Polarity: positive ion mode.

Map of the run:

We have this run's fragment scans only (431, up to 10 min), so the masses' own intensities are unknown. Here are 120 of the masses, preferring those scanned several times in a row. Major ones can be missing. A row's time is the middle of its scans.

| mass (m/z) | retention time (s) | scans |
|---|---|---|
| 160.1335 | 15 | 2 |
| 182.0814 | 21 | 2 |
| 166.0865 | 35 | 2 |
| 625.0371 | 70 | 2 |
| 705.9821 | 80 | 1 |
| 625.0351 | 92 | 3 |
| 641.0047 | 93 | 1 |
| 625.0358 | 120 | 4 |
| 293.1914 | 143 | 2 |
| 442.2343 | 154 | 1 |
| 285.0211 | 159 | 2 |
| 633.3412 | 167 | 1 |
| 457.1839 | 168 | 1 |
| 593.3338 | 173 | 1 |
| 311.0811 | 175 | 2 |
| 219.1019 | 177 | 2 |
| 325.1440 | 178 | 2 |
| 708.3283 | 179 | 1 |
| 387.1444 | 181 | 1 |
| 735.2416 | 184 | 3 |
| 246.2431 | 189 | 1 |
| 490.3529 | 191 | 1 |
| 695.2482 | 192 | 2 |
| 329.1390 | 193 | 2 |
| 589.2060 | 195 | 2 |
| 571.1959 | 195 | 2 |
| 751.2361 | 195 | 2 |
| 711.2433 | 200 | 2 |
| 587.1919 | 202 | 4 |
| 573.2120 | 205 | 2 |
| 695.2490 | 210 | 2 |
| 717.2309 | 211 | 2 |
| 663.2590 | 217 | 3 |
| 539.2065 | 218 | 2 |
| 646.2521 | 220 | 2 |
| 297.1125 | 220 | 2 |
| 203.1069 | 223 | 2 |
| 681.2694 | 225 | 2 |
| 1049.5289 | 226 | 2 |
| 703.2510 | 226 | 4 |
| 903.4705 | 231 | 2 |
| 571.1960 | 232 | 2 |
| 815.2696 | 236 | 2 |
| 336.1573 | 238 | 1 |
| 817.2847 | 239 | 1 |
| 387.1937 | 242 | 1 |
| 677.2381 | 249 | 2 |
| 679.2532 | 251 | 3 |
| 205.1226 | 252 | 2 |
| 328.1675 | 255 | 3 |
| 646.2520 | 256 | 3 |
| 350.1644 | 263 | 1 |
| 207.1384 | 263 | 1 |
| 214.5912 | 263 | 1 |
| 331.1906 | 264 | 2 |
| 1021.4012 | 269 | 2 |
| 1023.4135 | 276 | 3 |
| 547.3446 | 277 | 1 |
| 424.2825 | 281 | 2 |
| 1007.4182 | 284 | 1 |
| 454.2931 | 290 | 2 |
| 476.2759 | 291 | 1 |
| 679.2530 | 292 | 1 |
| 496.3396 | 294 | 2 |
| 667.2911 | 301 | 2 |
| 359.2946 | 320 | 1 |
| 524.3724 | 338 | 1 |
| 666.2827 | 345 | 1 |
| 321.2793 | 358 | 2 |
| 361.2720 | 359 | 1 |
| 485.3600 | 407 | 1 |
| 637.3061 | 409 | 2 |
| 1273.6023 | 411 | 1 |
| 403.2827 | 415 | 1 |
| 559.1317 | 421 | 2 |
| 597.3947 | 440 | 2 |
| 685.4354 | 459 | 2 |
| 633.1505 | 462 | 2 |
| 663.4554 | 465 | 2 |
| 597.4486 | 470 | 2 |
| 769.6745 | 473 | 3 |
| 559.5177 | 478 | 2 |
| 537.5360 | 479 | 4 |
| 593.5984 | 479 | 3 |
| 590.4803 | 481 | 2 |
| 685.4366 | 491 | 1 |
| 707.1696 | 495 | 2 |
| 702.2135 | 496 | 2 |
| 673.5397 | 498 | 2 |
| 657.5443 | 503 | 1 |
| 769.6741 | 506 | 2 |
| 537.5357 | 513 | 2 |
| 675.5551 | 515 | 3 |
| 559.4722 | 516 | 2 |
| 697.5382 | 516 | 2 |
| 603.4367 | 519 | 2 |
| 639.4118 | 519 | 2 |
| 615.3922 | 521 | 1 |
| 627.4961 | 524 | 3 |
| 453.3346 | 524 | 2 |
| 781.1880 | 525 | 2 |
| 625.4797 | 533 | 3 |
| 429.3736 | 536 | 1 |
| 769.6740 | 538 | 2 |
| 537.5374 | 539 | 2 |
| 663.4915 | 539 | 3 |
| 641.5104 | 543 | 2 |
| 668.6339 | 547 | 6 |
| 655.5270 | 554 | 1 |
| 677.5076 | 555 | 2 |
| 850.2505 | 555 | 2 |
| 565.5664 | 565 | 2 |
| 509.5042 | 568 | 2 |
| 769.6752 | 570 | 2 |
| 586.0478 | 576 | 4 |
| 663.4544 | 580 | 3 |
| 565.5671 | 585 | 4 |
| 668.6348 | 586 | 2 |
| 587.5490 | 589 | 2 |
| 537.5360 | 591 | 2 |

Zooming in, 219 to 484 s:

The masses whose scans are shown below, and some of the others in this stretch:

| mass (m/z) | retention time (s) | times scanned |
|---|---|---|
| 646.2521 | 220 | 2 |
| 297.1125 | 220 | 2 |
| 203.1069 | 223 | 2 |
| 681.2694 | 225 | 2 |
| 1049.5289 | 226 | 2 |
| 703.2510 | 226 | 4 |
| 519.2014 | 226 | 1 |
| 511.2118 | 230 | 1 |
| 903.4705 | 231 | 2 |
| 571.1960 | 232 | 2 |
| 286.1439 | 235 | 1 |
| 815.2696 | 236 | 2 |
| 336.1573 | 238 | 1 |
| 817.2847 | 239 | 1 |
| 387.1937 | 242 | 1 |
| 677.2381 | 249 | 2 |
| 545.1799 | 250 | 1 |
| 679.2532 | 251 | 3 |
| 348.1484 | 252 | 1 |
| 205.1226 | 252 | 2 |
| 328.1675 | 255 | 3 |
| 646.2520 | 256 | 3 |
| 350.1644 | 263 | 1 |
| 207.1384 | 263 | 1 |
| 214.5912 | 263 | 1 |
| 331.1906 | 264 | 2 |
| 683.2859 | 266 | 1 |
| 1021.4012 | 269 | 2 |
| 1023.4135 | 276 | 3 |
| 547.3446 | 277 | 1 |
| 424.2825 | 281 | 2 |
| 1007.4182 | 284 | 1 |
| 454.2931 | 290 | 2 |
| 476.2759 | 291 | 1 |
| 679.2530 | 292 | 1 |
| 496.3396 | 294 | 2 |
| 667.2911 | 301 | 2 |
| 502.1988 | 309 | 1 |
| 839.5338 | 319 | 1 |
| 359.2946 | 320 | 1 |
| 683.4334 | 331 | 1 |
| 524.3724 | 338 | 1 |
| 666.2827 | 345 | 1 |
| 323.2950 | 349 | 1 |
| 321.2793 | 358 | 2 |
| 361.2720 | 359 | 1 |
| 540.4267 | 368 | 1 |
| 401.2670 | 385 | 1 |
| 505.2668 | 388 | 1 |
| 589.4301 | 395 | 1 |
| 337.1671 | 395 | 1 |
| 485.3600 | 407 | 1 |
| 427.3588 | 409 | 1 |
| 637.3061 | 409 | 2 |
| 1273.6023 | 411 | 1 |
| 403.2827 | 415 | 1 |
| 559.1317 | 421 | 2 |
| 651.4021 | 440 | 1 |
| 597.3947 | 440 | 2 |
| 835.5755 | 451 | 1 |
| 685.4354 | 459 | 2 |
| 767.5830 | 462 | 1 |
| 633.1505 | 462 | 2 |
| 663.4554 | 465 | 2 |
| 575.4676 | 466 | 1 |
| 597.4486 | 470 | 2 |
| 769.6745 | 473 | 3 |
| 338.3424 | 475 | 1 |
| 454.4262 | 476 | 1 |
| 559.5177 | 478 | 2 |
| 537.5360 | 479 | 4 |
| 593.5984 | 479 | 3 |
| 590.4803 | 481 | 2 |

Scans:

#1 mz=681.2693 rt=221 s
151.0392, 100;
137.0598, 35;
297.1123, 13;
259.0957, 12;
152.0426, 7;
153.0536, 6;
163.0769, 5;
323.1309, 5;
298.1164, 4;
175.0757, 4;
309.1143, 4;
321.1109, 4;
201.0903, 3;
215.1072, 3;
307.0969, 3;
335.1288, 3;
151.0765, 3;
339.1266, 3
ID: Tentatively Ramonanin B, (rel)-, C=C1C(c2ccc(O)c(OC)c2)OC(c2ccc(O)c(OC)c2)C12CCC1=C(C2)C(c2ccc(O)c(OC)c2)OC1c1ccc(O)c(OC)c1 (C40H40O10, [M+H]+).
Candidates for C40H40O10 [M+H]+, with the chance of each: Ramonanin B, (rel)-, C=C1C(c2ccc(O)c(OC)c2)OC(c2ccc(O)c(OC)c2)C12CCC1=C(C2)C(c2ccc(O)c(OC)c2)OC1c1ccc(O)c(OC)c1 (68%); not listed (32%)

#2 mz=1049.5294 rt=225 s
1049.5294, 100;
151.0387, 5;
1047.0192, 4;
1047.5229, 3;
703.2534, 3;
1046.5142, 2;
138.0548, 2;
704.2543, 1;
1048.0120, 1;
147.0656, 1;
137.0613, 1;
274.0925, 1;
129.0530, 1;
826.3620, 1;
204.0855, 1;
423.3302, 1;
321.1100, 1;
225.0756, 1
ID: Composition C52H82NaO20+; not identified further. This ion alone may not settle the call.

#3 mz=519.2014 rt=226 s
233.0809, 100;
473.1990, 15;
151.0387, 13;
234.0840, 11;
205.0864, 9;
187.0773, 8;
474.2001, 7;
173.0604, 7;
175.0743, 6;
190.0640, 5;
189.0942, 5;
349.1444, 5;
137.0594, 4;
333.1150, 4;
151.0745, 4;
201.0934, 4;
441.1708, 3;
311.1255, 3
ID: Best ion formula, uncertain: C30H31O8+.

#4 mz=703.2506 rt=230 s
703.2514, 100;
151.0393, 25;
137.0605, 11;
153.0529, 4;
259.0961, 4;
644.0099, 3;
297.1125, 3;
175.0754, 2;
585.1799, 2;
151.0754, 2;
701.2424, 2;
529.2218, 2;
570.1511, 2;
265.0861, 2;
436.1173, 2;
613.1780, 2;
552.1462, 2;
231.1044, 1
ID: Appears at about the same time as scan 1, and together they fit one molecule, C40H40O10, as [M+H]+ there and [M+Na]+ here. Tentatively Ramonanin B, (rel)-, C=C1C(c2ccc(O)c(OC)c2)OC(c2ccc(O)c(OC)c2)C12CCC1=C(C2)C(c2ccc(O)c(OC)c2)OC1c1ccc(O)c(OC)c1 (C40H40O10, [M+Na]+).
Candidates for C40H40O10 [M+Na]+, with the chance of each: Ramonanin B, (rel)-, C=C1C(c2ccc(O)c(OC)c2)OC(c2ccc(O)c(OC)c2)C12CCC1=C(C2)C(c2ccc(O)c(OC)c2)OC1c1ccc(O)c(OC)c1 (53%); not listed (47%)

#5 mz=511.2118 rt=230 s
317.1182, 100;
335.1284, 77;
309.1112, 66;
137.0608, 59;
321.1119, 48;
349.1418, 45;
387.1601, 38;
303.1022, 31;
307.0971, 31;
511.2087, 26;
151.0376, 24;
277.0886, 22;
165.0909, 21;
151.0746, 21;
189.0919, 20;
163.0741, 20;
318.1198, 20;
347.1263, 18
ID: Reads as calcium adduct ion (CaC18H39N4O8S+).

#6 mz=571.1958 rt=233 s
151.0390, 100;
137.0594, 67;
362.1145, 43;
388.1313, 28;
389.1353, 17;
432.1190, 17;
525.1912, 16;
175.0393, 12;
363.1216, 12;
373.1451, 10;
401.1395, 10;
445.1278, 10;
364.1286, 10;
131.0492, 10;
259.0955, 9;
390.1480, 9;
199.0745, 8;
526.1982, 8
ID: Formula candidates: C25H35N2O11S+ 0.23. Losses from the precursor: CH2O2 to 525.1912.

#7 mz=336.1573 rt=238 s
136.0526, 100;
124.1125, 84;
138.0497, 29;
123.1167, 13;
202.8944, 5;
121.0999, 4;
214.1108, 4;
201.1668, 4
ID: Best ion formula, uncertain: C15H27ClNO5+.
Candidates for C15H26ClNO5 [M+H]+, with the chance of each: CC1(C)CC(OC(=O)CCC(=O)O)CC(C)(C)N1OCCCl (in silico) (15%); not listed (85%)

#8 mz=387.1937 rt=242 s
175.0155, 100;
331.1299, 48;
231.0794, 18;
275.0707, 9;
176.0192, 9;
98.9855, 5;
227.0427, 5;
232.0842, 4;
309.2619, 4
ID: Best ion formula, uncertain: C19H32O6P+.
Candidates for C19H31O6P [M+H]+, with the chance of each: CC(C)(C)c1ccc(OP2(=O)OCC(CO)(CO)CO2)c(C(C)(C)C)c1 (in silico) (18%); not listed (82%)

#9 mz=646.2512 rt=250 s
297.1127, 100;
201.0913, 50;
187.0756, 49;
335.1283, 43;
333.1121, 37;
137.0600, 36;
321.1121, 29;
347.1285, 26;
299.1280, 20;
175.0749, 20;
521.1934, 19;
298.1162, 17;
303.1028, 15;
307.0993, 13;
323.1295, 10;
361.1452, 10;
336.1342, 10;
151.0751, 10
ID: Fragments with one fitting formula: 137.0600 C8H9O2+.

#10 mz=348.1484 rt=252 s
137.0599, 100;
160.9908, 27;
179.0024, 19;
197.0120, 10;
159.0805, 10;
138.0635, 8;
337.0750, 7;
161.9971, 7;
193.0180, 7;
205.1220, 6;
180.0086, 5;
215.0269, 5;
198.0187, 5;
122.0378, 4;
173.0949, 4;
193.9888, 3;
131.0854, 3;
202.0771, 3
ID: Reads as calcium adduct ion (CaC17H26NO4+).

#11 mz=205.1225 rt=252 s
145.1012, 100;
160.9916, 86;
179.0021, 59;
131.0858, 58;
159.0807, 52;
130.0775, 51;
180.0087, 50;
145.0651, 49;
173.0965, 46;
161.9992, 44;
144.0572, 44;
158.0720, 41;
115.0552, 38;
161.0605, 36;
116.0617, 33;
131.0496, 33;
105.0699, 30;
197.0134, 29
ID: Best ion formula, uncertain: C13H17O2+.

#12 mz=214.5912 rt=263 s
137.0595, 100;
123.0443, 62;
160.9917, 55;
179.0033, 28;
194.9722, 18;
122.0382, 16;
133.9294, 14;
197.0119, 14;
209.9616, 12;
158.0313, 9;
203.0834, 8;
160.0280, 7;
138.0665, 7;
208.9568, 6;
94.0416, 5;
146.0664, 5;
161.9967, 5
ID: No confident match or formula.

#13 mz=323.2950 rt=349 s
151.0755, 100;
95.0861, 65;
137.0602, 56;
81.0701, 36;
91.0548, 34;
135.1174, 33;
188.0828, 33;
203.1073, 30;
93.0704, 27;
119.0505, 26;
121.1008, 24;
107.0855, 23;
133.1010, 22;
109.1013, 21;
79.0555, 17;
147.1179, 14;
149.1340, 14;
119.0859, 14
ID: Best ion formula, uncertain: C21H39O2+.

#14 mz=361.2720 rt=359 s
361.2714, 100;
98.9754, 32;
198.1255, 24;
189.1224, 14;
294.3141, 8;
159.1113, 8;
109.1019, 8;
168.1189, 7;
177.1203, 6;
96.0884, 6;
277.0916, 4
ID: Best ion formula, uncertain: C21H38NaO3+. This ion alone may not settle the call.

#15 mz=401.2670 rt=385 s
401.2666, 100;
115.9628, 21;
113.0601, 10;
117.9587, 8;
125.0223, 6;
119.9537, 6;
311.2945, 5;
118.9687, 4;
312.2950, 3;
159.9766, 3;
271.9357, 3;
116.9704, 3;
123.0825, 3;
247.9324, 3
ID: Best ion formula, uncertain: C23H38NaO4+. A better scan would help confirm this.

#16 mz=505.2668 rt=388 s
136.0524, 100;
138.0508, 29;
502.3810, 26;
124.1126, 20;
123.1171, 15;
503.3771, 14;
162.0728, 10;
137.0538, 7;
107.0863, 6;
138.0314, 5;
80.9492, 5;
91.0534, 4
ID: Fragments with one fitting formula: 124.1126 C8H14N+, 123.1171 C9H15+.

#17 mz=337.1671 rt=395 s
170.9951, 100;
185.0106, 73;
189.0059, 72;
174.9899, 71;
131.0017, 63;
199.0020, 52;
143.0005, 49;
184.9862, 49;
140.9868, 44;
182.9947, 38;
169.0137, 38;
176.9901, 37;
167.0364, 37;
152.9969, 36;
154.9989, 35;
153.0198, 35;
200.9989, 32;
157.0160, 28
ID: Reads as metal adduct ion.

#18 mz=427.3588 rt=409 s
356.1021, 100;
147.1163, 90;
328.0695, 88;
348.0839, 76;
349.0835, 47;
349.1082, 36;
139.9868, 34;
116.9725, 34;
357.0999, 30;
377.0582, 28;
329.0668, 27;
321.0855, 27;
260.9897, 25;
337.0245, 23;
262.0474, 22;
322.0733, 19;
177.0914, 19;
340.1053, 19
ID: Composition C29H47O2+; not identified further. A better scan would help confirm this. Some main peaks are unassigned, so the spectrum may be mixed.

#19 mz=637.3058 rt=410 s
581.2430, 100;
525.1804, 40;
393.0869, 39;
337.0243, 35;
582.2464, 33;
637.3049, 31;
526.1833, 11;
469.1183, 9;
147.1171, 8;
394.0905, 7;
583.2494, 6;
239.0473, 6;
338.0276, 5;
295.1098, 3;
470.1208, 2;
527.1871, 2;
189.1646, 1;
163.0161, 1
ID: Best ion formula, uncertain: C33H51O8P2+.
Candidates for C33H50O8P2 [M+H]+, with the chance of each: CC(C)(C)c1ccc(OP2(=O)OCC3(CO2)COP(=O)(Oc2ccc(C(C)(C)C)cc2C(C)(C)C)OC3)c(C(C)(C)C)c1 (47%); not listed (53%)

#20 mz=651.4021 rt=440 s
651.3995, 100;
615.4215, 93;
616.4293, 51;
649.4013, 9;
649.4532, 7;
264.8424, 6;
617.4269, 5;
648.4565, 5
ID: Ion C35H61ClNaO7+, likely [M+Na]+ of C35H61ClO7; structure open.

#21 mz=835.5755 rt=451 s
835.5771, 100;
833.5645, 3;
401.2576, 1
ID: Best ion formula, uncertain: C42H84NaO14+. This ion alone may not settle the call.

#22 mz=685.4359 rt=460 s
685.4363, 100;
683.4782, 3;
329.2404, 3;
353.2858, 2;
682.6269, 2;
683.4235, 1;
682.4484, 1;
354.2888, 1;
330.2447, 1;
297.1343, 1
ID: Composition C42H63NaO4P+; not identified further. This ion alone may not settle the call.

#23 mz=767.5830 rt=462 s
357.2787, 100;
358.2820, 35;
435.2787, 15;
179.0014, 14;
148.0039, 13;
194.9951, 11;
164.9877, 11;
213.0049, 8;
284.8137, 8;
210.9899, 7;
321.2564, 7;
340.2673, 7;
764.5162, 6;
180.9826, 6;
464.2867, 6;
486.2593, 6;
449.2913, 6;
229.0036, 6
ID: Best ion formula, uncertain: C48H79O7+. Likely class: Steroids and steroid derivatives.

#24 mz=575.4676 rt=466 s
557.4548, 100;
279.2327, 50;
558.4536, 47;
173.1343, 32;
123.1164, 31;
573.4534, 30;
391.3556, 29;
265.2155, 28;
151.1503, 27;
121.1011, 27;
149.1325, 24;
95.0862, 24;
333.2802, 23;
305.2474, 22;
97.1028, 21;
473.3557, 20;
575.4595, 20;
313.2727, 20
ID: Composition C36H63O5+; not identified further.

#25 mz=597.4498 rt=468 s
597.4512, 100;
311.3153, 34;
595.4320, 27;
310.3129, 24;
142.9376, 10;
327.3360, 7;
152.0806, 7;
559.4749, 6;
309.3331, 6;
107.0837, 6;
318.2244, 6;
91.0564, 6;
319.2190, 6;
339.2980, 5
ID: Best ion formula, uncertain: C33H61N2O7+. A better scan would help confirm this.

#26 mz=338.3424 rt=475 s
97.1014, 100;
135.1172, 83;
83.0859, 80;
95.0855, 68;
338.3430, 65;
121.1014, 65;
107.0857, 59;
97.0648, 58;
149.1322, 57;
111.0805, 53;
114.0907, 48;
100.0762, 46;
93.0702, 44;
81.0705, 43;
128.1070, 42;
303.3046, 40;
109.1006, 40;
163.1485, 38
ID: Ion C22H44NO+, likely [M+H]+ of C22H43NO; structure open. Likely class: Fatty Acyls.

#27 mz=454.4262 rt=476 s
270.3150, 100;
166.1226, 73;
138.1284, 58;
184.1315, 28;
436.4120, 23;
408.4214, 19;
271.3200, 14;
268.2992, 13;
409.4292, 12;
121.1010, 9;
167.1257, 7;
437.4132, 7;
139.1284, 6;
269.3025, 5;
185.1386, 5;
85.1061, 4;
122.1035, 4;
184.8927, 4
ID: [M+H]+ of C28H55NO3; a weak lead is 10-(octadecylamino)-10-oxodecanoic acid, CCCCCCCCCCCCCCCCCCNC(=O)CCCCCCCCC(=O)O or something close to it. Likely class: Fatty Acyls.

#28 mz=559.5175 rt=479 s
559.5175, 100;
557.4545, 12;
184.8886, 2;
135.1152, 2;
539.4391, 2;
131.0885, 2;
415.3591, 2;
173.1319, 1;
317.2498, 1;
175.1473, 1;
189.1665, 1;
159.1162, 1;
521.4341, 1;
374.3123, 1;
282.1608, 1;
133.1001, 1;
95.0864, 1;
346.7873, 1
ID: Composition C34H68N2NaO2+; not identified further. This ion alone may not settle the call.

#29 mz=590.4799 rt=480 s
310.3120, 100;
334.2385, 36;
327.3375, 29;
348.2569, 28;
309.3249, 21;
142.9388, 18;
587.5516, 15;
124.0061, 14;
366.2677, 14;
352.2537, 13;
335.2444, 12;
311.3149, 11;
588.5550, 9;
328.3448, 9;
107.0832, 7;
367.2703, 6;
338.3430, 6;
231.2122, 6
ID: Best ion formula, uncertain: C33H68NO5S+. A better scan would help confirm this.

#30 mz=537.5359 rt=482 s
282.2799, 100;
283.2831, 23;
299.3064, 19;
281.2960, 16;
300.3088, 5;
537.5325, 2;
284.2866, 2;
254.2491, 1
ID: [M+H]+ of C34H68N2O2; a weak lead is N-[2-(hexadecanoylamino)ethyl]hexadecanamide, CCCCCCCCCCCCCCCC(=O)NCCNC(=O)CCCCCCCCCCCCCCC or something close to it. Likely class: Fatty Acyls.

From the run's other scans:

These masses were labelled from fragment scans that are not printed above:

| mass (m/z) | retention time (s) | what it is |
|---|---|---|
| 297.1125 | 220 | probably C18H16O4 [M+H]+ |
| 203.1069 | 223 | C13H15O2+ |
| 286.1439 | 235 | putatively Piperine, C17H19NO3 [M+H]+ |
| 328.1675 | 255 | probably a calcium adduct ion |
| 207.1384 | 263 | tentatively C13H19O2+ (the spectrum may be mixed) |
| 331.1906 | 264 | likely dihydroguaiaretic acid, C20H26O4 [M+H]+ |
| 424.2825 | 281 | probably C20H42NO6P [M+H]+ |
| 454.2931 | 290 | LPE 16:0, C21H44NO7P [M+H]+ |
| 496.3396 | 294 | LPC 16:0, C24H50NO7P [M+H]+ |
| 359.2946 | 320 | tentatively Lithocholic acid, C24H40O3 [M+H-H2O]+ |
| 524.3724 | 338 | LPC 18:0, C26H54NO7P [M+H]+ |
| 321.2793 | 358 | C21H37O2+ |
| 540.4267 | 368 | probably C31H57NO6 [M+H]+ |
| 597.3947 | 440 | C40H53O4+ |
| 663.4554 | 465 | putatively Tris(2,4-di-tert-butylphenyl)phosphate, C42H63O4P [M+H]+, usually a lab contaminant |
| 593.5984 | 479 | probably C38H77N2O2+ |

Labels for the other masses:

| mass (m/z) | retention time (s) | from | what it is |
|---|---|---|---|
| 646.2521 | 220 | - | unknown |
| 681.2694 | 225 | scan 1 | tentatively Ramonanin B, (rel)-, C40H40O10 [M+H]+ |
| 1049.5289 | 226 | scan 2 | probably C52H82NaO20+ |
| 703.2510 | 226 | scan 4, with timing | probably [M+Na]+ of the molecule that gives 681.2694 (tentatively Ramonanin B, (rel)-) |
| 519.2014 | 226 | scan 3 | tentatively C30H31O8+ |
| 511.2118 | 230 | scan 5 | probably a calcium adduct ion |
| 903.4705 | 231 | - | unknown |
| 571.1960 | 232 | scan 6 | unknown |
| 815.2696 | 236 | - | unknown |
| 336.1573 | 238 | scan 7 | tentatively C15H27ClNO5+ |
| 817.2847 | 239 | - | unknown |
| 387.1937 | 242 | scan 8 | tentatively C19H32O6P+ |
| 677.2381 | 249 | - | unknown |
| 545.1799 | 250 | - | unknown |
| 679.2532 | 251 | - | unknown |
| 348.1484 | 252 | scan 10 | probably a calcium adduct ion |
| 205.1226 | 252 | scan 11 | tentatively C13H17O2+ |
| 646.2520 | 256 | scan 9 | unknown |
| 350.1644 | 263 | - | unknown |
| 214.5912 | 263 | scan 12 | unknown |
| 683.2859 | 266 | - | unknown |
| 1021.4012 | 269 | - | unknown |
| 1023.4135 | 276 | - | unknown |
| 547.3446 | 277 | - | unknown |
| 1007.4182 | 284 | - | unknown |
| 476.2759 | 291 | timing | probably [M+Na]+ of the molecule that gives 454.2931 (LPE 16:0) |
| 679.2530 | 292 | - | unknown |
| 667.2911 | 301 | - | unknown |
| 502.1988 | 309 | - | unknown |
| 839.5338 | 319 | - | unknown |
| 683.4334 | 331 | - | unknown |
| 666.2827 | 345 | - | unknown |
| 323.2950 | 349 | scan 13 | tentatively C21H39O2+ |
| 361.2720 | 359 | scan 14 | tentatively C21H38NaO3+ |
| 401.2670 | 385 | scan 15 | tentatively C23H38NaO4+ |
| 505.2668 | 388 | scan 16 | unknown |
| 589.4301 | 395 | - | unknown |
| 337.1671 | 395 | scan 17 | probably a metal adduct ion |
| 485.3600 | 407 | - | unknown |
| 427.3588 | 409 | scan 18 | probably C29H47O2+ (the spectrum may be mixed) |
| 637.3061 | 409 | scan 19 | tentatively C33H51O8P2+ |
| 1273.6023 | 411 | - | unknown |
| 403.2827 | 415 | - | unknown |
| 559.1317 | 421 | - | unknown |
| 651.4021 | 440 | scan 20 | probably C35H61ClO7 [M+Na]+ |
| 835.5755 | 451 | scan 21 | tentatively C42H84NaO14+ |
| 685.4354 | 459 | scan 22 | probably C42H63NaO4P+ |
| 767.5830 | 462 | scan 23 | tentatively C48H79O7+ |
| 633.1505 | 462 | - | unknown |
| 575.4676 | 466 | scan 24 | probably C36H63O5+ |
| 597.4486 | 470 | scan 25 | tentatively C33H61N2O7+ |
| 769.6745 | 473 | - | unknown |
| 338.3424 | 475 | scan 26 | probably C22H43NO [M+H]+ |
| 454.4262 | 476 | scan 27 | tentatively 10-(octadecylamino)-10-oxodecanoic acid or an isomer, C28H55NO3 [M+H]+, usually a lab contaminant |
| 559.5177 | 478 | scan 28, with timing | probably [M+Na]+ of the molecule that gives 537.5360 (tentatively N-[2-(hexadecanoylamino)ethyl]hexadecanamide or an isomer), usually a lab contaminant |
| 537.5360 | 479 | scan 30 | tentatively N-[2-(hexadecanoylamino)ethyl]hexadecanamide or an isomer, C34H68N2O2 [M+H]+, usually a lab contaminant |
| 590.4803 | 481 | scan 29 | tentatively C33H68NO5S+ |

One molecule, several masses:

- At 225 s, 2 masses probably come from one molecule, tentatively Ramonanin B, (rel)- (C40H40O10): 681.2694 [M+H]+ and 703.2510 [M+Na]+.
- At 290 s, 2 masses probably come from one molecule, LPE 16:0 (C21H44NO7P): 454.2931 [M+H]+ and 476.2759 [M+Na]+.
- At 479 s, 2 masses probably come from one molecule, tentatively N-[2-(hexadecanoylamino)ethyl]hexadecanamide or an isomer (C34H68N2O2), usually a lab contaminant: 537.5360 [M+H]+ and 559.5177 [M+Na]+.